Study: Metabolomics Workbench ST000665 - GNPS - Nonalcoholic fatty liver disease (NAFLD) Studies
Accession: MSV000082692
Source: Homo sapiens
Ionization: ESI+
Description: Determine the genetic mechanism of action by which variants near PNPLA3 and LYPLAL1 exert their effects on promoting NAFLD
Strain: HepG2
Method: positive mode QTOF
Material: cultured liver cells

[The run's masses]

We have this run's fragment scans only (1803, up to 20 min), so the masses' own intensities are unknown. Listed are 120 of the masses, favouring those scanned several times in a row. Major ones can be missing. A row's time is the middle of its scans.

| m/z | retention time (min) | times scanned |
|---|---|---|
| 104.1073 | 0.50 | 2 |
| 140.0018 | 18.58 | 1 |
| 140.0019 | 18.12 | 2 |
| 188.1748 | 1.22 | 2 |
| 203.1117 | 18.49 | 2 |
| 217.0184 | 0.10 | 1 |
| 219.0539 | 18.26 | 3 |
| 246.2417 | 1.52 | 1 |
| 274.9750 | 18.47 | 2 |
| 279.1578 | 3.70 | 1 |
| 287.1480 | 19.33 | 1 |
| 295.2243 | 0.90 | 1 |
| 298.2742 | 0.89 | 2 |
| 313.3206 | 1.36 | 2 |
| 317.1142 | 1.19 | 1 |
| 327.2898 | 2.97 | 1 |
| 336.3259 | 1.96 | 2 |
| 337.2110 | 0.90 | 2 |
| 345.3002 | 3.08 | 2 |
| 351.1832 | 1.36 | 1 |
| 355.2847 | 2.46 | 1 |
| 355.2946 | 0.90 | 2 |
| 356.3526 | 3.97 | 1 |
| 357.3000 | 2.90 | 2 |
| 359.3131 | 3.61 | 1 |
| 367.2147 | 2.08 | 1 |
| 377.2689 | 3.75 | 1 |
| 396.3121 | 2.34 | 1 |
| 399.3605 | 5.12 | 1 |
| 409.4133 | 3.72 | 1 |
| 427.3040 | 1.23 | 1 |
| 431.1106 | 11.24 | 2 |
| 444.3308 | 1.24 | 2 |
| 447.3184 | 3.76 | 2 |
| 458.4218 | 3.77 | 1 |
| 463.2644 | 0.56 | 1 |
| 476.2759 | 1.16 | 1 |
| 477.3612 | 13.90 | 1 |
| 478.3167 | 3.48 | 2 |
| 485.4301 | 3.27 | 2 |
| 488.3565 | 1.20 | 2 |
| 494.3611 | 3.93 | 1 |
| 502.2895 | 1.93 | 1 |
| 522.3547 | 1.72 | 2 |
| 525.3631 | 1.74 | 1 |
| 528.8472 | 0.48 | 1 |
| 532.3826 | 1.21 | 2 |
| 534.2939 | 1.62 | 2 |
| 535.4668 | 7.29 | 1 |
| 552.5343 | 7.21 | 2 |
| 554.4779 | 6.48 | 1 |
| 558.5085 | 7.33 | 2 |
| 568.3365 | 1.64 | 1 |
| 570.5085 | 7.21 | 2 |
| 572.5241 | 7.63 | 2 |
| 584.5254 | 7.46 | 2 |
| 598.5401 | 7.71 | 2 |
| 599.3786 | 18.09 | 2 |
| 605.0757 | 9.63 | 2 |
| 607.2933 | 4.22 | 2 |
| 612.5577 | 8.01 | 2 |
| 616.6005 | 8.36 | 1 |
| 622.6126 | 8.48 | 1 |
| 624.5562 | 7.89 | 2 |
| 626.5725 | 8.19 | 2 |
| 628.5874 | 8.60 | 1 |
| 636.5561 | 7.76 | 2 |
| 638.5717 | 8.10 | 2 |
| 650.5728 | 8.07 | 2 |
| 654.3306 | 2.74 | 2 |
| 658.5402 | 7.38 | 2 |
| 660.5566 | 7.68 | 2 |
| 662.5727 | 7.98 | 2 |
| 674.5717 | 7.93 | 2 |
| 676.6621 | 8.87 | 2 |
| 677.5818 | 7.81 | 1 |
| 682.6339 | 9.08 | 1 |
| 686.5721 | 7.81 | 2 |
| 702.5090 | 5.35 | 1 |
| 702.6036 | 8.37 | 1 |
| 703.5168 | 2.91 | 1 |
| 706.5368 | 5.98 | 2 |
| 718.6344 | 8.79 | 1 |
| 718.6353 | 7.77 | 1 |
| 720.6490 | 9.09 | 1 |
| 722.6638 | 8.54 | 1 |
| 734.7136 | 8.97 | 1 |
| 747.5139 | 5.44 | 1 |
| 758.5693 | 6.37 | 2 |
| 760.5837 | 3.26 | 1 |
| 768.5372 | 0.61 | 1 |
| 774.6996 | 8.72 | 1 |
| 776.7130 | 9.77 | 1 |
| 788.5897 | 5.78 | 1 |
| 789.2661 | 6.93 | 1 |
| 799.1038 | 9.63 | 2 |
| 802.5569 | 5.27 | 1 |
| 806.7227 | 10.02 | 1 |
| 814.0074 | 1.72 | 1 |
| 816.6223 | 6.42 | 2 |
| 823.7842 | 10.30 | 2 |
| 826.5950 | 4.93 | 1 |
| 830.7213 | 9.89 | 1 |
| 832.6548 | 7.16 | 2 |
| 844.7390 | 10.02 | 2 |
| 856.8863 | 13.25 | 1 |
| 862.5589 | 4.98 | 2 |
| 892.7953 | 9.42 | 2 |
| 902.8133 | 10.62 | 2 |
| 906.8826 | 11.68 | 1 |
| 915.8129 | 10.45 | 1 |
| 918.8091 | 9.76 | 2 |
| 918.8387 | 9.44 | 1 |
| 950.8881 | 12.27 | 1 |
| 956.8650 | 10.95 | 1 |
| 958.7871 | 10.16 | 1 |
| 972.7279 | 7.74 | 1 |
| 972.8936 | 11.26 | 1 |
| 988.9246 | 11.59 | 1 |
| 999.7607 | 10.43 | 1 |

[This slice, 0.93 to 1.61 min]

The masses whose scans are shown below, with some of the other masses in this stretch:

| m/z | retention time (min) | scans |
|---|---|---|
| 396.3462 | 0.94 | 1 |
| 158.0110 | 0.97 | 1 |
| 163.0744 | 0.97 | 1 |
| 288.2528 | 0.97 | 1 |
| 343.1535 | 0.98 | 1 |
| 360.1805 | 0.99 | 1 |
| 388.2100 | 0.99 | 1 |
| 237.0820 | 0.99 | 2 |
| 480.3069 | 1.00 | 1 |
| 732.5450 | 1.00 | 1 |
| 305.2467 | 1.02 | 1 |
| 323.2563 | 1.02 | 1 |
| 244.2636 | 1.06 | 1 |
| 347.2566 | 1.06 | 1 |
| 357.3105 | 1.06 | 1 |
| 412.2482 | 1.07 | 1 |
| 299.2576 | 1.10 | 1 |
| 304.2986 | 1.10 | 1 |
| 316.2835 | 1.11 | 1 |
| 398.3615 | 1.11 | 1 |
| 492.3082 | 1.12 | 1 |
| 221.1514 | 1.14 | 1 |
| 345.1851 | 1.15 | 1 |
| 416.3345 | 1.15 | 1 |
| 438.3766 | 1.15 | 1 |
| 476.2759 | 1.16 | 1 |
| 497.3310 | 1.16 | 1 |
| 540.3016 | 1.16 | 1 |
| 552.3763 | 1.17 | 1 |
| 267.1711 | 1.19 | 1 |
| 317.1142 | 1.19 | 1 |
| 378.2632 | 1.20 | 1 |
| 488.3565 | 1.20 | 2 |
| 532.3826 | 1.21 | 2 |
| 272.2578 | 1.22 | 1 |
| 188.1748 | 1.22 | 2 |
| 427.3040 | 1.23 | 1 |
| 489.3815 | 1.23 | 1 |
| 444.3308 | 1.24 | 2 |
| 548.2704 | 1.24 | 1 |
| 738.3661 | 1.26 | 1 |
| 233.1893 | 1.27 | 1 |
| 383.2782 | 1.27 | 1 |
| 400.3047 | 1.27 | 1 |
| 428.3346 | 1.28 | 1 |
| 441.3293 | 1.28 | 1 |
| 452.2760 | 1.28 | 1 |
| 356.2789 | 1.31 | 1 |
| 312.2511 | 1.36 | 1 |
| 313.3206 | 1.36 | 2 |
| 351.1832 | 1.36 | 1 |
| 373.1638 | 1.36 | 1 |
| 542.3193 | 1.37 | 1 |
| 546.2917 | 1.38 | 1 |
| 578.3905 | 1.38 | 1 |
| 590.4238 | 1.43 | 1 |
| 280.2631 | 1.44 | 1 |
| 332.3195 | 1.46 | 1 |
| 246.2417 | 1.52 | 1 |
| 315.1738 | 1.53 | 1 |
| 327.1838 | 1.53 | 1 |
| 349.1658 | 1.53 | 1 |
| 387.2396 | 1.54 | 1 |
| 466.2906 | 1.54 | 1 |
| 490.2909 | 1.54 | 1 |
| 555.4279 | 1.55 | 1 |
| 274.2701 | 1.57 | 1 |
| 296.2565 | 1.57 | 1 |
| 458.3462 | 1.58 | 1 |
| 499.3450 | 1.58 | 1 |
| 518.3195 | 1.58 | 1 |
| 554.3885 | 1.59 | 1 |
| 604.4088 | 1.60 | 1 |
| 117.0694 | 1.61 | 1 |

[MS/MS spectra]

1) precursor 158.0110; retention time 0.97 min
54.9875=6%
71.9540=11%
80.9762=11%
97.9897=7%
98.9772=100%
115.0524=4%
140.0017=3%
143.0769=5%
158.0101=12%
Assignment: Likely inorganic or metal-containing ion. (p = 0.80)

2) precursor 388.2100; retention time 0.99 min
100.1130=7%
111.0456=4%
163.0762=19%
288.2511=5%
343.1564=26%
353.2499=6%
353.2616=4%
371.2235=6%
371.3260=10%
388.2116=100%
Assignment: Low-mass fragments fit 100.1130 C6H14N+.

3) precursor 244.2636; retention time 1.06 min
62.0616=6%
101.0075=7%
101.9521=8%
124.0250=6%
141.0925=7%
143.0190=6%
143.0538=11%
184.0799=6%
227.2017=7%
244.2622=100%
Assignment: Ion formula probably C15H34NO+.

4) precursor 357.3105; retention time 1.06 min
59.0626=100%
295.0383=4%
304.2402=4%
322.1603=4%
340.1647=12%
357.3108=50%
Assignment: Composition C20H41N2O3+; not identified further. This ion alone may not settle the call. Some main peaks are unassigned, so the spectrum may be mixed.

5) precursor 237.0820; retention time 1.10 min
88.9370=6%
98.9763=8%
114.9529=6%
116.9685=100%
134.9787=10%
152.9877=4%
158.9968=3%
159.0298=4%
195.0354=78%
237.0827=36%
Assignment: Likely inorganic or metal-containing ion. (p = 0.93)

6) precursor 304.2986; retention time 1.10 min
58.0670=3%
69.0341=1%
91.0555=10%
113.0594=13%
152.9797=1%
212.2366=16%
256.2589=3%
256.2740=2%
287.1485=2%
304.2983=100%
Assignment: [M]+ of C21H38N; probably Benzododecinium, CCCCCCCCCCCC[N+](C)(C)Cc1ccccc1 or a near isomer. (p = 0.87). Class: Benzene and substituted derivatives. A better scan would help confirm this.
Peaks:
  m/z 91.0555 C7H7+
  m/z 212.2366 C14H30N+
  m/z 304.2983 C21H38N+ precursor

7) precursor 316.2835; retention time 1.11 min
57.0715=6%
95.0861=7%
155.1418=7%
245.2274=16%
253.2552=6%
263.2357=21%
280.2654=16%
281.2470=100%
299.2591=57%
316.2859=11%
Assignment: Composition C18H38NO3+; not identified further. (p = 1.00). Class: Fatty Acyls.
Peaks:
  m/z 95.0861 C7H11+
  m/z 245.2274 C18H29+
  m/z 263.2357 C18H31O+
  m/z 280.2654 C18H34NO+
  m/z 281.2470 C18H33O2+
  m/z 299.2591 C18H35O3+
  m/z 316.2859 C18H38NO3+ precursor

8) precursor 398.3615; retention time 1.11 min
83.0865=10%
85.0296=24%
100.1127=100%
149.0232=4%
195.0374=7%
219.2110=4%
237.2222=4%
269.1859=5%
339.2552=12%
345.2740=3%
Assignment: Composition C24H48NO3+; not identified further. A better scan would help confirm this. (p = 0.94).
Peaks:
  m/z 83.0865 C6H11+
  m/z 85.0296 C4H5O2+
  m/z 100.1127 C6H14N+
  m/z 237.2222 C16H29O+

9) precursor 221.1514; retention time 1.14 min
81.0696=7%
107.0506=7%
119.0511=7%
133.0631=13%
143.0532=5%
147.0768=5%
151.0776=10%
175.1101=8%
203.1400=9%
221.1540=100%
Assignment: Precursor loses C2H6O to 175.1101. Low-mass fragments fit 81.0696 C6H9+.

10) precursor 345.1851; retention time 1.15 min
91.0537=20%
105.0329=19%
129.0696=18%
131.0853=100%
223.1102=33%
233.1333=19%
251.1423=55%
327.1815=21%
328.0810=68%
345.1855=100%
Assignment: Low-mass fragments fit 131.0853 C10H11+, 129.0696 C10H9+, 91.0537 C7H7+.

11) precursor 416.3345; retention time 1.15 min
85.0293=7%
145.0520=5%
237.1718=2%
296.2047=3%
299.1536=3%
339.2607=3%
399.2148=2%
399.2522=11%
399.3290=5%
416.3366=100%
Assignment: acylcarnitine; CAR 16:0;O; C23H45NO5; [M+H]+.
Peaks:
  m/z 85.0293 C4H5O2+
  m/z 416.3366 C23H46NO5+ precursor

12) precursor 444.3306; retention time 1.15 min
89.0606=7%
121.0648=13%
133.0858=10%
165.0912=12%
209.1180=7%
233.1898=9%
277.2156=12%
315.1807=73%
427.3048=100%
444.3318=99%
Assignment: [M+NH4]+ of C24H42O6, probably CC(C)(C)CC(C)(C)c1ccc(OCCOCCOCCOCCOCCO)cc1. (p = 0.74). Class: Benzene and substituted derivatives.
Possible structures for C24H42O6 [M+NH4]+ (probability):
  CC(C)(C)CC(C)(C)c1ccc(OCCOCCOCCOCCOCCO)cc1 0.74
  CCCCCC(C)(C)c1ccc(OCCOCCOCCOCCOCCO)cc1 0.05
  something else 0.21
Peaks:
  m/z 121.0648 C8H9O+
  m/z 165.0912 C10H13O2+
  m/z 209.1180 C12H17O3+
  m/z 233.1898 C16H25O+ (*CCOc1ccc(C(C)(C)CC(C)(C)C)cc1)
  m/z 315.1807 C16H27O6+ (*c1ccc(OCCOCCOCCOCCOCCO)cc1)
  m/z 427.3048 C24H43O6+
  m/z 444.3318 C24H46NO6+ precursor

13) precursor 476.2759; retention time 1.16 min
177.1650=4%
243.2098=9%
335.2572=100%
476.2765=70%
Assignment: Lipid: LPE 18:3 (C23H42NO7P, [M+H]+). The chain is known only by its carbons and double bonds.
Peaks:
  m/z 243.2098 C18H27+
  m/z 335.2572 C21H35O3+
  m/z 476.2765 C23H43NO7P+ precursor

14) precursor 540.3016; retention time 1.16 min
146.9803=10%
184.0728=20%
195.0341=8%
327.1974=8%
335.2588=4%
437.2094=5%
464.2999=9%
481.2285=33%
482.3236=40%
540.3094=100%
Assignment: Precursor loses C3H9N to 481.2285.

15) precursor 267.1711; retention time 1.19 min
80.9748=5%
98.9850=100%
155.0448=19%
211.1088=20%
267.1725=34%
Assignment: [M+H]+ of C12H27O4P: Tributyl phosphate, CCCCOP(=O)(OCCCC)OCCCC. (p = 0.92). Class: Organic phosphoric acids and derivatives.
Possible structures for C12H27O4P [M+H]+ (probability):
  Tributyl phosphate, CCCCOP(=O)(OCCCC)OCCCC 0.92
  something else 0.08
Peaks:
  m/z 80.9748 H2O3P+
  m/z 98.9850 H4O4P+
  m/z 211.1088 C8H20O4P+ (*OP(=O)(OCCCC)OCCCC)
  m/z 267.1725 C12H28O4P+ precursor

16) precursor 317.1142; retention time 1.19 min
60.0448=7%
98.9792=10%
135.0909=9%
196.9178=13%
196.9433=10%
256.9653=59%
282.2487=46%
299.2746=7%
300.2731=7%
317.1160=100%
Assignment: Low-mass fragments fit 60.0448 C2H6NO+.

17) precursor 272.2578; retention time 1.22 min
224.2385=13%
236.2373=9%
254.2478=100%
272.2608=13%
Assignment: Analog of 1-(hydroxyamino)pentadecan-2-ol (CCCCCCCCCCCCCC(O)CNO); mass difference +12.0000, +C. 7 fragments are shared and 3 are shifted. So [M+H]+ of C16H33NO2. The formula is firmer than the structure.
Peaks:
  m/z 224.2385 C15H30N+
  m/z 236.2373 C16H30N+
  m/z 254.2478 C16H32NO+
  m/z 272.2608 C16H34NO2+ precursor

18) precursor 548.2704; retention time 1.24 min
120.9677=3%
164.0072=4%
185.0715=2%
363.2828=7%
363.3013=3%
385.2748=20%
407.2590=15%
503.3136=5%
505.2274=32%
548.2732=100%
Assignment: Composition C27H44NNaO7P+; not identified further. (p = 0.98). Class: Glycerophospholipids.
Peaks:
  m/z 120.9677 C2H2O4P+
  m/z 164.0072 C6H5NaO4+•
  m/z 385.2748 C25H37O3+
  m/z 548.2732 C27H44NNaO7P+ precursor

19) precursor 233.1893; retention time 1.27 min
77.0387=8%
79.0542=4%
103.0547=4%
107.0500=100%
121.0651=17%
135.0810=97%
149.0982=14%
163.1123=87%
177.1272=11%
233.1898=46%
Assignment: Composition C16H25O+; not identified further. (p = 1.00).
Peaks:
  m/z 77.0387 C6H5+
  m/z 107.0500 C7H7O+
  m/z 121.0651 C8H9O+
  m/z 135.0810 C9H11O+
  m/z 163.1123 C11H15O+
  m/z 177.1272 C12H17O+
  m/z 233.1898 C16H25O+ precursor

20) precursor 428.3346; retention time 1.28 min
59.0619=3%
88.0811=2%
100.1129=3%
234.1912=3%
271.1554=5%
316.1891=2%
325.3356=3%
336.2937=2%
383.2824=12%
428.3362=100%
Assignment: Low-mass fragments fit 100.1129 C6H14N+. Formula candidates: C24H46NO5+, score 0.08.

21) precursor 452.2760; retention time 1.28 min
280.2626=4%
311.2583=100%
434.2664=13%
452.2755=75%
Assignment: lysophosphatidylethanolamine; LPE 16:1; C21H42NO7P; [M+H]+.
Peaks:
  m/z 280.2626 C18H34NO+
  m/z 311.2583 C19H35O3+
  m/z 434.2664 C21H41NO6P+
  m/z 452.2755 C21H43NO7P+ precursor

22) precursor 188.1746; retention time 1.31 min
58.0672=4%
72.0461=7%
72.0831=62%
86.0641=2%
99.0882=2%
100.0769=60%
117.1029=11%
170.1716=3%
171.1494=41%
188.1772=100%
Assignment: N1-Acetylspermidine, C9H21N3O, [M+H]+, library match (level 2). SMILES O=C(C)NCCCNCCCCN. Belongs to Organic acids and derivatives / Carboximidic acids and derivatives.
Peaks:
  m/z 100.0769 C5H10NO+ (*CCCNC(C)=O)
  m/z 117.1029 C5H13N2O+ (*NCCCNC(C)=O)
  m/z 171.1494 C9H19N2O+
  m/z 188.1772 C9H22N3O+ precursor

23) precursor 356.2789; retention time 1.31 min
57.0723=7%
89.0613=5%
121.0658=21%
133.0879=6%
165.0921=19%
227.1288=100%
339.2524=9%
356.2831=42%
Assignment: Composition C20H38NO4+; not identified further. (p = 1.00). Class: Benzene and substituted derivatives.
Peaks:
  m/z 121.0658 C8H9O+
  m/z 165.0921 C10H13O2+
  m/z 227.1288 C12H19O4+
  m/z 339.2524 C20H35O4+
  m/z 356.2831 C20H38NO4+ precursor

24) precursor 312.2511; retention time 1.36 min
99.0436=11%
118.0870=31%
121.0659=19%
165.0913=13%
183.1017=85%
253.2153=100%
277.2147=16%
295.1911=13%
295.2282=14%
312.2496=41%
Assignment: Ion formula probably C18H34NO3+. A better scan would help confirm this. (p = 0.57).
Peaks:
  m/z 99.0436 C5H7O2+
  m/z 121.0659 C8H9O+
  m/z 165.0913 C10H13O2+
  m/z 183.1017 C10H15O3+
  m/z 253.2153 C16H29O2+
  m/z 277.2147 C18H29O2+
  m/z 295.2282 C18H31O3+

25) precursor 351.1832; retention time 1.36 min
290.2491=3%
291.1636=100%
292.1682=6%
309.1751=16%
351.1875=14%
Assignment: Likely metal adduct ion. (p = 0.52)

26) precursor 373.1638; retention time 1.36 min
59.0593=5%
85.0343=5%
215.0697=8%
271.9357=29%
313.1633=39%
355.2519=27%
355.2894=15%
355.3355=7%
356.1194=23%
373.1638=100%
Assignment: Unknown.

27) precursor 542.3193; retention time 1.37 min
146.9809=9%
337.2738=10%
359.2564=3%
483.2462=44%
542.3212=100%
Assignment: Ion C26H50NNaO7P+, likely [M+Na]+ of C26H50NO7P; structure open. (p = 0.95). Class: Glycerophospholipids.
Peaks:
  m/z 146.9809 C2H5NaO4P+
  m/z 483.2462 C23H41NaO7P+
  m/z 542.3212 C26H50NNaO7P+ precursor

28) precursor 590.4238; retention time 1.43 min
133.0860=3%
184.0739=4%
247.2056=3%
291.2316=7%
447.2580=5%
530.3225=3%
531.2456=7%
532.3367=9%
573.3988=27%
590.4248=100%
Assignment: [M+NH4]+ of C31H56O9; a weak lead is CCCCCCCCCc1ccc(OCCOCCOCCOCCOCCOCCOCCOCCO)cc1 or something close to it. (p = 0.52).
Possible structures for C31H56O9 [M+NH4]+ (probability):
  CCCCCCCCCc1ccc(OCCOCCOCCOCCOCCOCCOCCOCCO)cc1 0.43
  CCCCCCC(C)(C)c1ccc(OCCOCCOCCOCCOCCOCCOCCOCCO)cc1 0.11
  CCCCC(CCCC)c1ccc(OCCOCCOCCOCCOCCOCCOCCOCCO)cc1 0.04
  CCC(C)CCC(CC)c1ccc(OCCOCCOCCOCCOCCOCCOCCOCCO)cc1 0.04
  something else 0.38
Peaks:
  m/z 247.2056 C17H27O+
  m/z 291.2316 C19H31O2+
  m/z 447.2580 C22H39O9+
  m/z 573.3988 C31H57O9+
  m/z 590.4248 C31H60NO9+ precursor

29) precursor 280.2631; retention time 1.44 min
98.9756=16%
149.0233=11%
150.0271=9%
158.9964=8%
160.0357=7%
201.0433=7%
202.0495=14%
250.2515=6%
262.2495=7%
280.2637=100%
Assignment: Unknown.

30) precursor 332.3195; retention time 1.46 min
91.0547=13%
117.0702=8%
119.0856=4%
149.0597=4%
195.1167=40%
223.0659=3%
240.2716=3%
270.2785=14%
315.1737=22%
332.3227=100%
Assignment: Low-mass fragments fit 119.0856 C9H11+, 117.0702 C9H9+, 91.0547 C7H7+.

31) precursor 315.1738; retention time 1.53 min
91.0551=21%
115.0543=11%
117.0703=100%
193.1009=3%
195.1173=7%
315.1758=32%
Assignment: Ion formula probably C23H23O+. (p = 0.78).
Peaks:
  m/z 91.0551 C7H7+
  m/z 115.0543 C9H7+
  m/z 117.0703 C9H9+
  m/z 195.1173 C15H15+
  m/z 315.1758 C23H23O+ precursor

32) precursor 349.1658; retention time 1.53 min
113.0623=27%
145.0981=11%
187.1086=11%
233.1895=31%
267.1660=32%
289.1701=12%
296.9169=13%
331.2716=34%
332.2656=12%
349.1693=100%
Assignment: No confident match or formula.

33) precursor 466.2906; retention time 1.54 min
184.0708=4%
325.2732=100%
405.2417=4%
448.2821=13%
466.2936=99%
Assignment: Lipid: LPE 17:1 (C22H44NO7P, [M+H]+).
Peaks:
  m/z 325.2732 C20H37O3+
  m/z 448.2821 C22H43NO6P+
  m/z 466.2936 C22H45NO7P+ precursor

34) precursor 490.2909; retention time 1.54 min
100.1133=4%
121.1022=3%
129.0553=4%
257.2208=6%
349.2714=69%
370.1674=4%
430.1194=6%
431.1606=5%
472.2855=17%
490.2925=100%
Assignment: [M+H]+ of LPE 19:3, C24H44NO7P (rule-based lipid annotation).
Peaks:
  m/z 100.1133 C6H14N+
  m/z 121.1022 C9H13+
  m/z 129.0553 C6H9O3+
  m/z 472.2855 C24H43NO6P+
  m/z 490.2925 C24H45NO7P+ precursor

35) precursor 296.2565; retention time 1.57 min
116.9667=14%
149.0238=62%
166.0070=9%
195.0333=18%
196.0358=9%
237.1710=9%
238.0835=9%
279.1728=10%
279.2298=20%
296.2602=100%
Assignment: Ion formula probably C18H34NO2+. A better scan would help confirm this.

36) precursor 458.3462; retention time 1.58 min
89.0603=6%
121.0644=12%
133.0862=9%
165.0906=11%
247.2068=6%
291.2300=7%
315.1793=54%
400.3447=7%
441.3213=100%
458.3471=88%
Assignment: Ion C25H48NO6+, likely [M+NH4]+ of C25H44O6; structure open. (p = 0.99). Class: Benzene and substituted derivatives.
Possible structures for C25H44O6 [M+NH4]+ (probability):
  CCCCCCC(C)(C)c1ccc(OCCOCCOCCOCCOCCO)cc1 0.50
  CCCCCCCCCc1ccc(OCCOCCOCCOCCOCCO)cc1 0.06
  CCC(C)CCC(CC)c1ccc(OCCOCCOCCOCCOCCO)cc1 0.04
  CCCCCC(C)(CC)c1ccc(OCCOCCOCCOCCOCCO)cc1 0.04
  something else 0.36
Peaks:
  m/z 121.0644 C8H9O+
  m/z 165.0906 C10H13O2+
  m/z 247.2068 C17H27O+
  m/z 315.1793 C16H27O6+
  m/z 400.3447 C23H46NO4+
  m/z 441.3213 C25H45O6+
  m/z 458.3471 C25H48NO6+ precursor

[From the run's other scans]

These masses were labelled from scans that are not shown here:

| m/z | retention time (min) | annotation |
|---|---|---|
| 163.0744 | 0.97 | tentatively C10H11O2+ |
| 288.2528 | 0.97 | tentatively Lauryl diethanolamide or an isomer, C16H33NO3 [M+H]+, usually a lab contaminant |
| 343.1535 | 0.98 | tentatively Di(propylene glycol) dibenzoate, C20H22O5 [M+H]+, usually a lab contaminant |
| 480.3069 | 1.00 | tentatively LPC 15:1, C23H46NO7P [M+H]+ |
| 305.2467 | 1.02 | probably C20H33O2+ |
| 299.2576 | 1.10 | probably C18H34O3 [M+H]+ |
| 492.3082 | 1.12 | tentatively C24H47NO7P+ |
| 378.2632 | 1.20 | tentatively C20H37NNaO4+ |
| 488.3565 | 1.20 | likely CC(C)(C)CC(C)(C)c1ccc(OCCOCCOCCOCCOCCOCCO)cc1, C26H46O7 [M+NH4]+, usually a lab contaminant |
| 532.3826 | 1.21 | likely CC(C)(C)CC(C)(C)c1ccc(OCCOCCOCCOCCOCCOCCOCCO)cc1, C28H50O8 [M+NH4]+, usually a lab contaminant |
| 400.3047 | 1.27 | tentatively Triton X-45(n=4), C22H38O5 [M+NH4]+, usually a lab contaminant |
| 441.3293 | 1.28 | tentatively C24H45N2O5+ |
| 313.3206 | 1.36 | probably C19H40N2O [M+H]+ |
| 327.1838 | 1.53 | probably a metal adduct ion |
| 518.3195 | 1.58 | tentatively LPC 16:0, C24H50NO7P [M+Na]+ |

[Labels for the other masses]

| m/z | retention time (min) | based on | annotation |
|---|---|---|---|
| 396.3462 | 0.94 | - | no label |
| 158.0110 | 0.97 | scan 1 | probably an inorganic or metal-containing ion |
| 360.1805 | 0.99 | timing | probably [M+NH4]+ of the molecule that gives 343.1535 (tentatively Di(propylene glycol) dibenzoate), usually a lab contaminant |
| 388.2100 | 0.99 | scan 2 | no label |
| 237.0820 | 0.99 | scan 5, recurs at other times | probably an inorganic or metal-containing ion (perhaps background, or a peak's tail) |
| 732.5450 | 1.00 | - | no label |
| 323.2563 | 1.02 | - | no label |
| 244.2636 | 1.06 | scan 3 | tentatively C15H34NO+ |
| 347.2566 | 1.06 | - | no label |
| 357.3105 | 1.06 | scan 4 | probably C20H41N2O3+ (the spectrum may be mixed) |
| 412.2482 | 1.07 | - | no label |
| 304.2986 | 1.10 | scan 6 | likely Benzododecinium or an isomer, C21H38N [M]+, usually a lab contaminant |
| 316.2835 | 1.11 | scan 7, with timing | probably [M+NH4]+ of the molecule that gives 299.2576 (C18H34O3) |
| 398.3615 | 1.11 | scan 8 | probably C24H48NO3+ |
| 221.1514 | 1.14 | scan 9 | no label |
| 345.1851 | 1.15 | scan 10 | no label |
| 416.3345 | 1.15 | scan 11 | CAR 16:0;O, C23H45NO5 [M+H]+ |
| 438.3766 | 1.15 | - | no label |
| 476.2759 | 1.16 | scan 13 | LPE 18:3, C23H42NO7P [M+H]+ |
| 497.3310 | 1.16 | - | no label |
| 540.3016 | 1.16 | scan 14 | no label |
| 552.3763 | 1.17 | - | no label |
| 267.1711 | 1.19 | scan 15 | Tributyl phosphate, C12H27O4P [M+H]+, usually a lab contaminant |
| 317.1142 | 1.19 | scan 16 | no label |
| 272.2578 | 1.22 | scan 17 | probably C16H33NO2 [M+H]+ |
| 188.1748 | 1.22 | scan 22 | putatively N1-Acetylspermidine, C9H21N3O [M+H]+ |
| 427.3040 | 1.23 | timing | probably [M+H]+ of the molecule that gives 444.3308 (likely CC(C)(C)CC(C)(C)c1ccc(OCCOCCOCCOCCOCCO)cc1), usually a lab contaminant |
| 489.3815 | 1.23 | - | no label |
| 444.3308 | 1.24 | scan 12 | likely CC(C)(C)CC(C)(C)c1ccc(OCCOCCOCCOCCOCCO)cc1, C24H42O6 [M+NH4]+, usually a lab contaminant |
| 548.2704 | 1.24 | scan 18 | C27H44NNaO7P+ |
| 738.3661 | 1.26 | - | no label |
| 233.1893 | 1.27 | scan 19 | C16H25O+ |
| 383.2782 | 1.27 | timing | probably [M+H]+ of the molecule that gives 400.3047 (tentatively Triton X-45(n=4)), usually a lab contaminant |
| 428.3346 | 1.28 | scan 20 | no label |
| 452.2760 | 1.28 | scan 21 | LPE 16:1, C21H42NO7P [M+H]+ |
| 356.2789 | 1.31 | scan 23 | C20H38NO4+, in a PEG-type series, so probably a contaminant |
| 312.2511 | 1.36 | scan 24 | tentatively C18H34NO3+, in a PEG-type series, so probably a contaminant |
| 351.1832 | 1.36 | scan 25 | probably a metal adduct ion |
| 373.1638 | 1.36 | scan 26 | no label |
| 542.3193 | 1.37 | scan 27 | probably C26H50NO7P [M+Na]+ |
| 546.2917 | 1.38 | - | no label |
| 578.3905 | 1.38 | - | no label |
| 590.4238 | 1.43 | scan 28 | tentatively CCCCCCCCCc1ccc(OCCOCCOCCOCCOCCOCCOCCOCCO)cc1 or an isomer, C31H56O9 [M+NH4]+, usually a lab contaminant |
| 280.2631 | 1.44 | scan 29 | no label |
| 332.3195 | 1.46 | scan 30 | no label |
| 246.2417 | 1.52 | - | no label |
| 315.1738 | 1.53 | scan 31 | tentatively C23H23O+ |
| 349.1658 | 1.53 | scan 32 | no label |
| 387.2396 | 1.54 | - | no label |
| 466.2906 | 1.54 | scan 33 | LPE 17:1, C22H44NO7P [M+H]+ |
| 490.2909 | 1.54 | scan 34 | LPE 19:3, C24H44NO7P [M+H]+ |
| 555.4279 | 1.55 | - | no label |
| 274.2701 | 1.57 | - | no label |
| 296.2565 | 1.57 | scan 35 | tentatively C18H34NO2+ |
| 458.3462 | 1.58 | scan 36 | probably C25H44O6 [M+NH4]+ |
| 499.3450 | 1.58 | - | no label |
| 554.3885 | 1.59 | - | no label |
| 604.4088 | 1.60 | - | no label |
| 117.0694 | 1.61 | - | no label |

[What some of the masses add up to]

- At 0.98 min, 2 masses probably come from one molecule, tentatively Di(propylene glycol) dibenzoate (C20H22O5), usually a lab contaminant: 343.1535 [M+H]+ and 360.1805 [M+NH4]+.
- At 1.10 min, 2 masses probably come from one molecule, C18H34O3: 299.2576 [M+H]+ and 316.2835 [M+NH4]+.
- At 1.24 min, 2 masses probably come from one molecule, likely CC(C)(C)CC(C)(C)c1ccc(OCCOCCOCCOCCOCCO)cc1 (C24H42O6), usually a lab contaminant: 444.3308 [M+NH4]+ and 427.3040 [M+H]+.
- At 1.27 min, 2 masses probably come from one molecule, tentatively Triton X-45(n=4) (C22H38O5), usually a lab contaminant: 400.3047 [M+NH4]+ and 383.2782 [M+H]+.